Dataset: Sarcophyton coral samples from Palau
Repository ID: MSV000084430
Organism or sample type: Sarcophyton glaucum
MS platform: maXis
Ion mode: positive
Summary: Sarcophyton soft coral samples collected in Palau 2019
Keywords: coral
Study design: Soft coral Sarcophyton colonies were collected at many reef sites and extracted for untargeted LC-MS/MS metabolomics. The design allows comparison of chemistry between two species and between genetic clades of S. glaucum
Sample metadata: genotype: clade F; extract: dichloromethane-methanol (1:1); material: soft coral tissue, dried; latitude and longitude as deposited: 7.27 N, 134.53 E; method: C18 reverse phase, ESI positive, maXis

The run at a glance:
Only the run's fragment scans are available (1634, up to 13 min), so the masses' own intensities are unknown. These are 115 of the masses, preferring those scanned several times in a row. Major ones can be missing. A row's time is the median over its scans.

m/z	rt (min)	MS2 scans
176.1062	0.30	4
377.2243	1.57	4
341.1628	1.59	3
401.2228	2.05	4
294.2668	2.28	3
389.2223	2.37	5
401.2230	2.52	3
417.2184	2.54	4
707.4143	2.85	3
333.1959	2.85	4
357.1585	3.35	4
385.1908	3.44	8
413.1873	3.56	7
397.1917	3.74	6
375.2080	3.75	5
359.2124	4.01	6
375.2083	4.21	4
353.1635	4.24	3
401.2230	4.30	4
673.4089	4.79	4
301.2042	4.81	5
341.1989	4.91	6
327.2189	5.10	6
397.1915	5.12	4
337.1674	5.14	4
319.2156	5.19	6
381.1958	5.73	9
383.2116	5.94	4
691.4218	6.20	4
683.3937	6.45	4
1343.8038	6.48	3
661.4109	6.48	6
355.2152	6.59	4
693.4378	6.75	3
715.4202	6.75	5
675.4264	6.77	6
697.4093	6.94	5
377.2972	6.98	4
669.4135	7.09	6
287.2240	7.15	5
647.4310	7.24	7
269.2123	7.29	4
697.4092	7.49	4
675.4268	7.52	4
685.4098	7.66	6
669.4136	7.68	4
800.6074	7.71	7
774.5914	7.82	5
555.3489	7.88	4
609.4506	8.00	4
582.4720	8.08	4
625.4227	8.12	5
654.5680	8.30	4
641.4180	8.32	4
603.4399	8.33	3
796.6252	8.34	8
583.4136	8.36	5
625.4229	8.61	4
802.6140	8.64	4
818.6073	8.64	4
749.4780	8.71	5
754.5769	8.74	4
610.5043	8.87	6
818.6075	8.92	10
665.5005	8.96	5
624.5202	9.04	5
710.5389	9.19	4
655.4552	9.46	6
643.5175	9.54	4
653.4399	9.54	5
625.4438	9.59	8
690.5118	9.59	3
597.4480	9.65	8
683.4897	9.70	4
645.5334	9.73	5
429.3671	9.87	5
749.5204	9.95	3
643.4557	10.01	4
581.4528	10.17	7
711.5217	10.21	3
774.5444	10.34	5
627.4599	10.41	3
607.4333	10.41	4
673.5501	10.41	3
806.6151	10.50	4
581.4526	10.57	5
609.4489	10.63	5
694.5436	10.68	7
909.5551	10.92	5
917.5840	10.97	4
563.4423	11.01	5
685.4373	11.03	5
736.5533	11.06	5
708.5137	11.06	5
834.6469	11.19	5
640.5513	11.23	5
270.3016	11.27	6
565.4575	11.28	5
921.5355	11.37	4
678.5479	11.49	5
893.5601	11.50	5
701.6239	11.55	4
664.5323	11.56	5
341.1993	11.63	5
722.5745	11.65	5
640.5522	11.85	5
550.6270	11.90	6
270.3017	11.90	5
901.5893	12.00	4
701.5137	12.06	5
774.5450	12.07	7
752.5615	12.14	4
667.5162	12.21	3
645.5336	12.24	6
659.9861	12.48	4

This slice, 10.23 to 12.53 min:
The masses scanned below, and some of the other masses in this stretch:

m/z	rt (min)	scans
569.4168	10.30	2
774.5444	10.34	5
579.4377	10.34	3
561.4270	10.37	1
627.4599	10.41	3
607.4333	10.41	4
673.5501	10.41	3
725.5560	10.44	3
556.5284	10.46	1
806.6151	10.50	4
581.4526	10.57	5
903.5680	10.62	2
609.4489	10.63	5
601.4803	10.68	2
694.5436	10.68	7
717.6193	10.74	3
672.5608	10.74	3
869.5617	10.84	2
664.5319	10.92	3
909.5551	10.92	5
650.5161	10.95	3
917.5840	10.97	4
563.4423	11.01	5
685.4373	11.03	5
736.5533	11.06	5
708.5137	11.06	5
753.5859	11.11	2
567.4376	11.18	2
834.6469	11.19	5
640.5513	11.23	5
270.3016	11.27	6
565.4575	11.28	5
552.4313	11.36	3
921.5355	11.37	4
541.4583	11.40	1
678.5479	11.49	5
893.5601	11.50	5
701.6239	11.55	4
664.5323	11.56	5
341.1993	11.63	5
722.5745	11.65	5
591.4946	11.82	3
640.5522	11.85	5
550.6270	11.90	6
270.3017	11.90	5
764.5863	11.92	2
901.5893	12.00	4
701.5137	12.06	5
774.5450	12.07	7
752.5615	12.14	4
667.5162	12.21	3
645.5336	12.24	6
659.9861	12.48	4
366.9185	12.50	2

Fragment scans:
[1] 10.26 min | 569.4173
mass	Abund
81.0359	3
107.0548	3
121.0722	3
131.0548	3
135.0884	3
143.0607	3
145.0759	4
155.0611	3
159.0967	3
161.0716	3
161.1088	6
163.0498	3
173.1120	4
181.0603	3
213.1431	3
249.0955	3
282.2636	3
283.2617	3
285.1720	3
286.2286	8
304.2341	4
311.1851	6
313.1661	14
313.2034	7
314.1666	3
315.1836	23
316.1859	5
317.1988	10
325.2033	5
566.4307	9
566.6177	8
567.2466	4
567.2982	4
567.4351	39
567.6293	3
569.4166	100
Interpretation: Low-mass fragments fit 145.0759 C9H9N2+, 143.0607 C9H7N2+. No formula scored well. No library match.

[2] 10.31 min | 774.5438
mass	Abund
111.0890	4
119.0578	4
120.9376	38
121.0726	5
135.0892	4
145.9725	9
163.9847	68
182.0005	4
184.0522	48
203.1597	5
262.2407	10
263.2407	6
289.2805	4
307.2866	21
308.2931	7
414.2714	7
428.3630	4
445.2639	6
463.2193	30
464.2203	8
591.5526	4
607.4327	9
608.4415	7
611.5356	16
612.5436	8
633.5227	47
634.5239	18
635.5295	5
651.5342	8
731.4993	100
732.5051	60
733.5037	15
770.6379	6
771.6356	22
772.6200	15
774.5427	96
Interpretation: Tentative composition C43H78NNaO7P+. This ion alone may not settle the call.
Annotated peaks:
774.5427: precursor
732.5051: C41H74NaO7P+•
731.4993: C41H73NaO7P+ (loss of C2H5N)
611.5356: C39H72NaO3+
308.2931: C18H39NNaO+
182.0005: C7H5NO3P+

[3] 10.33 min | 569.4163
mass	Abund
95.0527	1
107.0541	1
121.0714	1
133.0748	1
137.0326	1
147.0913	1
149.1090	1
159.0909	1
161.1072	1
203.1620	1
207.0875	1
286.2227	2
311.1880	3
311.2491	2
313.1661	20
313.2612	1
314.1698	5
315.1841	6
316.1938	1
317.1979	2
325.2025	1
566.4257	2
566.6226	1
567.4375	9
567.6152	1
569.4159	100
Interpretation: Low-mass fragments fit 161.1072 C10H13N2+. No formula scored well. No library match.

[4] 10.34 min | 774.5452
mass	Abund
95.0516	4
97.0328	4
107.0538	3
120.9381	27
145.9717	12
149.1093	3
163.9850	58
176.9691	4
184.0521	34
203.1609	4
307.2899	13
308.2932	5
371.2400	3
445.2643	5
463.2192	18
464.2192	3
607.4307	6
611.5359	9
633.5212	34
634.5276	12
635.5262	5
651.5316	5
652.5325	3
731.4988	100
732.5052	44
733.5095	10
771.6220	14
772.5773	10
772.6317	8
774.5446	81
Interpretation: Tentative composition C43H78NNaO7P+. This ion alone may not settle the call.
Annotated peaks:
774.5446: precursor
732.5052: C41H74NaO7P+•
731.4988: C41H73NaO7P+ (loss of C2H5N)
634.5276: C37H74NNaO3P+
633.5212: C41H70NaO3+
611.5359: C39H72NaO3+

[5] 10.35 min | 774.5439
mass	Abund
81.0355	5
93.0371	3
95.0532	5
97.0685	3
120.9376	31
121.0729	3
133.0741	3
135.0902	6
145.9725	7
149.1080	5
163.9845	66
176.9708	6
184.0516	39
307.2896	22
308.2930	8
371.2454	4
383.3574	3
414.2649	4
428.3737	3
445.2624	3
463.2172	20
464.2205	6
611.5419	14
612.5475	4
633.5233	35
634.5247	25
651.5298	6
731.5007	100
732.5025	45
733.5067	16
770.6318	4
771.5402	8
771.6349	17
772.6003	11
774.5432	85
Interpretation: A weak lead: PE O-38:5, C43H78NO7P, [M+Na]+. This ion alone may not settle the call.
Annotated peaks:
774.5432: precursor
731.5007: C41H73NaO7P+ (loss of C2H5N)
611.5419: C41H71O3+
414.2649: C25H36NO4+

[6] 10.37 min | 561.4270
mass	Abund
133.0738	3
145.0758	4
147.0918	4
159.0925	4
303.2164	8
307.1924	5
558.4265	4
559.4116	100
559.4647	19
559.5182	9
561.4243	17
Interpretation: Candidate ion formulas, none certain: C33H57N2O5+, score 0.27. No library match.

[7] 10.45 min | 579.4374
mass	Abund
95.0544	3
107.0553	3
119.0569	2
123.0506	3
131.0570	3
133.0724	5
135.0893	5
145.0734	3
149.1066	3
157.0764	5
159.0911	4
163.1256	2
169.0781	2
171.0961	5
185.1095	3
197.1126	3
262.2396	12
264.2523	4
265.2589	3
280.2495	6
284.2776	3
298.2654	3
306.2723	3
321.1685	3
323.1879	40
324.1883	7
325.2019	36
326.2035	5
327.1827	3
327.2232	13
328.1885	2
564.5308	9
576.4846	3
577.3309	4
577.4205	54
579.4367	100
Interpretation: Low-mass fragments fit 157.0764 C10H9N2+. No formula scored well. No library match.

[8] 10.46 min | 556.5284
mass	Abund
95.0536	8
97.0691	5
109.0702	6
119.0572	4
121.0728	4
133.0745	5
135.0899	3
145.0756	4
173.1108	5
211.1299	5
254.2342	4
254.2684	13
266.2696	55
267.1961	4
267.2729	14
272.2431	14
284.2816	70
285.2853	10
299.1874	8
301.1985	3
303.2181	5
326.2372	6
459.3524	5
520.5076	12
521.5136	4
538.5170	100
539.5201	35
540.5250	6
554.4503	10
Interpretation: Neutral losses: H2O to 538.5170, 2 H2O to 520.5076. No formula scored well. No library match.

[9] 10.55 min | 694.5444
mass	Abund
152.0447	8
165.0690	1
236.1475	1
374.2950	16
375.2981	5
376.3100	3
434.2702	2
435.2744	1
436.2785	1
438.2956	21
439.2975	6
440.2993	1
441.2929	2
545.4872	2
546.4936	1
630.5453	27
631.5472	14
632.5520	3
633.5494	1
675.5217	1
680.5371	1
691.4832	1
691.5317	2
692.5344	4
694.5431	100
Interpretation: Reads as inorganic or metal-containing ion. A better scan would help confirm this.

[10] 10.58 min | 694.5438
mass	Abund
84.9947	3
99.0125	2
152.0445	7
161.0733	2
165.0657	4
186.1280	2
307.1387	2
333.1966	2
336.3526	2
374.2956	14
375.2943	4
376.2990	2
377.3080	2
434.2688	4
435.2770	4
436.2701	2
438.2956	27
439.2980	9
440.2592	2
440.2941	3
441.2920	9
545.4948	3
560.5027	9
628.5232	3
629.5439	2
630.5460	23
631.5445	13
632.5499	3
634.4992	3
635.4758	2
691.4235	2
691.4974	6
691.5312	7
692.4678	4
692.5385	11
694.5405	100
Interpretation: Reads as inorganic or metal-containing ion. A better scan would help confirm this.

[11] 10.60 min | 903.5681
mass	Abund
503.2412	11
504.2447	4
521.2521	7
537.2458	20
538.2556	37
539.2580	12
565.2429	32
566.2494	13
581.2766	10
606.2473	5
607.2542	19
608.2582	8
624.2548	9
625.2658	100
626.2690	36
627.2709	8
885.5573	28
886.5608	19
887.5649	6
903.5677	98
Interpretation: Tentatively C=Cc1c(C)c2cc3nc(c4c5nc(cc6[nH]c(cc1[nH]2)c(C)c6CC)C(C)=C5C(=O)OC4(O)C(=O)OC)C(CCC(=O)OCC=C(C)CCCC(C)CCCC(C)CCCC(C)C)C3C or a related isomer (C55H74N4O7, [M+H]+). A better scan would help confirm this.
Annotated peaks:
903.5677: precursor
886.5608: C55H74N4O6+•
625.2658: C35H37N4O7+
607.2542: C35H35N4O6+
581.2766: C34H37N4O5+
565.2429: C33H33N4O5+
538.2556: C29H36N3O7+
537.2458: C29H35N3O7+•

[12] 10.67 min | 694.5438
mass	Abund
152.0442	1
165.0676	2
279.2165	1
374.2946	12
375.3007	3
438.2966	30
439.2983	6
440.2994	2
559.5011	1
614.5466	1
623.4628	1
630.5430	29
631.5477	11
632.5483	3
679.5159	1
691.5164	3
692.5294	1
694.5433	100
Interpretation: Reads as inorganic or metal-containing ion. A better scan would help confirm this.

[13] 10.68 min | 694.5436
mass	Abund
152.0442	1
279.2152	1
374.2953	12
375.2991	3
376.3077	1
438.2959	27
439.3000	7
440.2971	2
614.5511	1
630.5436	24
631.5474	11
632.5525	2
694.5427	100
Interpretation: Reads as inorganic or metal-containing ion. A better scan would help confirm this.

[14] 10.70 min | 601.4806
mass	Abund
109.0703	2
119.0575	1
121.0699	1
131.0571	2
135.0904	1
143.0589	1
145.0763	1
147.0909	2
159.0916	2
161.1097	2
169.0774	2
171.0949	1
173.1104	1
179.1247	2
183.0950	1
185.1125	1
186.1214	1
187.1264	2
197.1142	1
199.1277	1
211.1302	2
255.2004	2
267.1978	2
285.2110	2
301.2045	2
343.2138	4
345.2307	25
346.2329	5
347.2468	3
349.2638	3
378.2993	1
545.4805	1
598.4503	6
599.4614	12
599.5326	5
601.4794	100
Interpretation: Low-mass fragments fit 145.0763 C9H9N2+. No formula scored well. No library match.

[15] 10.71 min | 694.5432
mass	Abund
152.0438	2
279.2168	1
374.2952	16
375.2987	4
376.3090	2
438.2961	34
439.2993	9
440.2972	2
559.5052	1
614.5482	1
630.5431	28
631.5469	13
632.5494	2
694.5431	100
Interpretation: Reads as inorganic or metal-containing ion. A better scan would help confirm this.

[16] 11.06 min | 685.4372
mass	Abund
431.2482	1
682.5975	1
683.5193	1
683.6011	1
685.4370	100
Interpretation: Composition C42H63NaO4P+; not identified further. This ion alone may not settle the call.

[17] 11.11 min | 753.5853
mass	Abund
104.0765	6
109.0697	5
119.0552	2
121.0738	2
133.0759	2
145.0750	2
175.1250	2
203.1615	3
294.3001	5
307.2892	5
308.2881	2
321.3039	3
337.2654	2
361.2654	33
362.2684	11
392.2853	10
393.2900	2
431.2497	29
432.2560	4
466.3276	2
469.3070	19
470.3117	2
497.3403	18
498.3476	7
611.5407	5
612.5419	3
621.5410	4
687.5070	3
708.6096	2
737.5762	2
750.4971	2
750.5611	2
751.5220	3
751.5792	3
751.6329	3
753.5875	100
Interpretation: Neutral losses: C5H8O4 to 621.5410. Low-mass fragments fit 133.0759 C8H9N2+. No formula scored well. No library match.

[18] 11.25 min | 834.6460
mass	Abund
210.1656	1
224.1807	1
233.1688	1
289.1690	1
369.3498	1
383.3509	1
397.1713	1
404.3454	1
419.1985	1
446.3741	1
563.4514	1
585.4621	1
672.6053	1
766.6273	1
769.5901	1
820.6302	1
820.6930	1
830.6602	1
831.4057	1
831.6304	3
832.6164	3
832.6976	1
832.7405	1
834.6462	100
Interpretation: Tentative composition C47H89NNaO9+. This ion alone may not settle the call.

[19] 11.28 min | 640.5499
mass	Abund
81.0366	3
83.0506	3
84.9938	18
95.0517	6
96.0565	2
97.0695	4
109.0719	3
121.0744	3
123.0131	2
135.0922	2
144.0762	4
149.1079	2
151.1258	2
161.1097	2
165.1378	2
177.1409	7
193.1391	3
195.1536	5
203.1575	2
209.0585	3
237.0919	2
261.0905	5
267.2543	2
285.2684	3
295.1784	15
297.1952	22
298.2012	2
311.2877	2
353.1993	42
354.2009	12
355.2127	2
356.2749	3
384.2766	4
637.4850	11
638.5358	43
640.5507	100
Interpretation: Low-mass fragments fit 149.1079 C9H13N2+, 144.0762 C5H10N3O2+, 135.0922 C8H11N2+. No formula scored well. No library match.

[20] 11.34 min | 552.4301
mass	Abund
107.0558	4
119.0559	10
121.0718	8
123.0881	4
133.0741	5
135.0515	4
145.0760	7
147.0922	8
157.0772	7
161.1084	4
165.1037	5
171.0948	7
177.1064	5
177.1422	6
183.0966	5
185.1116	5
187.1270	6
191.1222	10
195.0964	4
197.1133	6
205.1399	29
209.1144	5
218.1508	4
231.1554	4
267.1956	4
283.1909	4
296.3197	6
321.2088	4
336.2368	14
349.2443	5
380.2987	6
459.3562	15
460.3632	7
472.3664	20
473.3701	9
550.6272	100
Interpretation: Low-mass fragments fit 145.0760 C9H9N2+. No formula scored well. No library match.

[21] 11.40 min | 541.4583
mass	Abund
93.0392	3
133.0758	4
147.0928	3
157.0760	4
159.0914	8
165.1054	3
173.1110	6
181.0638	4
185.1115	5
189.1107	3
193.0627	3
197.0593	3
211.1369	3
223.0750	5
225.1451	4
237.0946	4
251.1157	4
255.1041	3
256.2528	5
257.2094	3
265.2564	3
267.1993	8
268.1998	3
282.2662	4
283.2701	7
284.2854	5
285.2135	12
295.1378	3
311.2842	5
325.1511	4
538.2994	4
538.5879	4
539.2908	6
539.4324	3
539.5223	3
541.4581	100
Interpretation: Low-mass fragments fit 157.0760 C10H9N2+, 133.0758 C8H9N2+. No formula scored well. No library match.

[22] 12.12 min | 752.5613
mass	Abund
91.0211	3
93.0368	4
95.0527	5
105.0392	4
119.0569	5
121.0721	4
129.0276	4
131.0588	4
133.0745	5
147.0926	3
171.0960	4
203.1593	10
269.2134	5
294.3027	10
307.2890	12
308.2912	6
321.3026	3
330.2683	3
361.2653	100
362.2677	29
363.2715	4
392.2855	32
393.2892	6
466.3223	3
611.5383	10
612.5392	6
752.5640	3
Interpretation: Tentative composition C43H79NO7P+. A better scan would help confirm this.
Annotated peaks:
752.5640: precursor
611.5383: C41H71O3+

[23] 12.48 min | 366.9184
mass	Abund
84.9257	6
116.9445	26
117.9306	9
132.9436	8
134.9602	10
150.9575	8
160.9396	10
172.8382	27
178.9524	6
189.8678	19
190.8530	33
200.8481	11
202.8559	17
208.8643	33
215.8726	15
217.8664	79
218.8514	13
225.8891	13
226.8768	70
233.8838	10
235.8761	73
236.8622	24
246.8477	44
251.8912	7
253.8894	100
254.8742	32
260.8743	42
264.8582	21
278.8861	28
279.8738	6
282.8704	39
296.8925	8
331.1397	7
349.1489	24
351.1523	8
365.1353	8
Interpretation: Reads as inorganic or metal-containing ion.

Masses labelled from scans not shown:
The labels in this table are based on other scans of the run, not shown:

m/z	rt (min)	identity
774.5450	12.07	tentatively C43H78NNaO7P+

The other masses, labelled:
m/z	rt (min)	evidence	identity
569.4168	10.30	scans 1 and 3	unlabelled
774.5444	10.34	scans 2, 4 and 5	tentatively PE O-38:5, C43H78NO7P [M+Na]+
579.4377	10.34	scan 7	unlabelled
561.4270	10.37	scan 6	unlabelled
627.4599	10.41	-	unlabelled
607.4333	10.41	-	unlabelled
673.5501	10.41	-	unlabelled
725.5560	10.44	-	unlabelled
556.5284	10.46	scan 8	unlabelled
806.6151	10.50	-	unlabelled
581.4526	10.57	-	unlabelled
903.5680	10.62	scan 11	tentatively C=Cc1c(C)c2cc3nc(c4c5nc(cc6[nH]c(cc1[nH]2)c(C)c6CC)C(C)=C5C(=O)OC4(O)C(=O)OC)C(CCC(=O)OCC=C(C)CCCC(C)CCCC(C)CCCC(C)C)C3C or an isomer, C55H74N4O7 [M+H]+
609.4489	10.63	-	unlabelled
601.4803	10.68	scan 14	unlabelled
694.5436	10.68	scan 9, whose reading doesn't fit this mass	unlabelled
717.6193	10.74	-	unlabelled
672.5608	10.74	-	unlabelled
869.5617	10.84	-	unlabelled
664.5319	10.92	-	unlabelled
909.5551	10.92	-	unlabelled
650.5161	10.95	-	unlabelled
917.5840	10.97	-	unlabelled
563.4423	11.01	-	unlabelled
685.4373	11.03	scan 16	probably C42H63NaO4P+
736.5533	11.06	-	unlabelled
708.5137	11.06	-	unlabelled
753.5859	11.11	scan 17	unlabelled
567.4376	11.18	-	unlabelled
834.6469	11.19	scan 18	tentatively C47H89NNaO9+
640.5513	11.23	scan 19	unlabelled
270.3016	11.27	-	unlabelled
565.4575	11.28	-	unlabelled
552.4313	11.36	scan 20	unlabelled
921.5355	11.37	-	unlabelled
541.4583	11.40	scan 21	unlabelled
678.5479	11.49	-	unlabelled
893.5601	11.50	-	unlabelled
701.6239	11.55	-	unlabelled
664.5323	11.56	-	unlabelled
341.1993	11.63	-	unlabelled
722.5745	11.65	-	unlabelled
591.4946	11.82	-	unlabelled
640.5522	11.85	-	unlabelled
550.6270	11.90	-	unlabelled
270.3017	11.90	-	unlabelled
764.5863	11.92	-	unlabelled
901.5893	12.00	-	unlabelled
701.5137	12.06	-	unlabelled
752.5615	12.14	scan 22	tentatively C43H79NO7P+
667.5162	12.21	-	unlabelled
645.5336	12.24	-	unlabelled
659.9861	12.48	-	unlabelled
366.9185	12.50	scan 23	probably an inorganic or metal-containing ion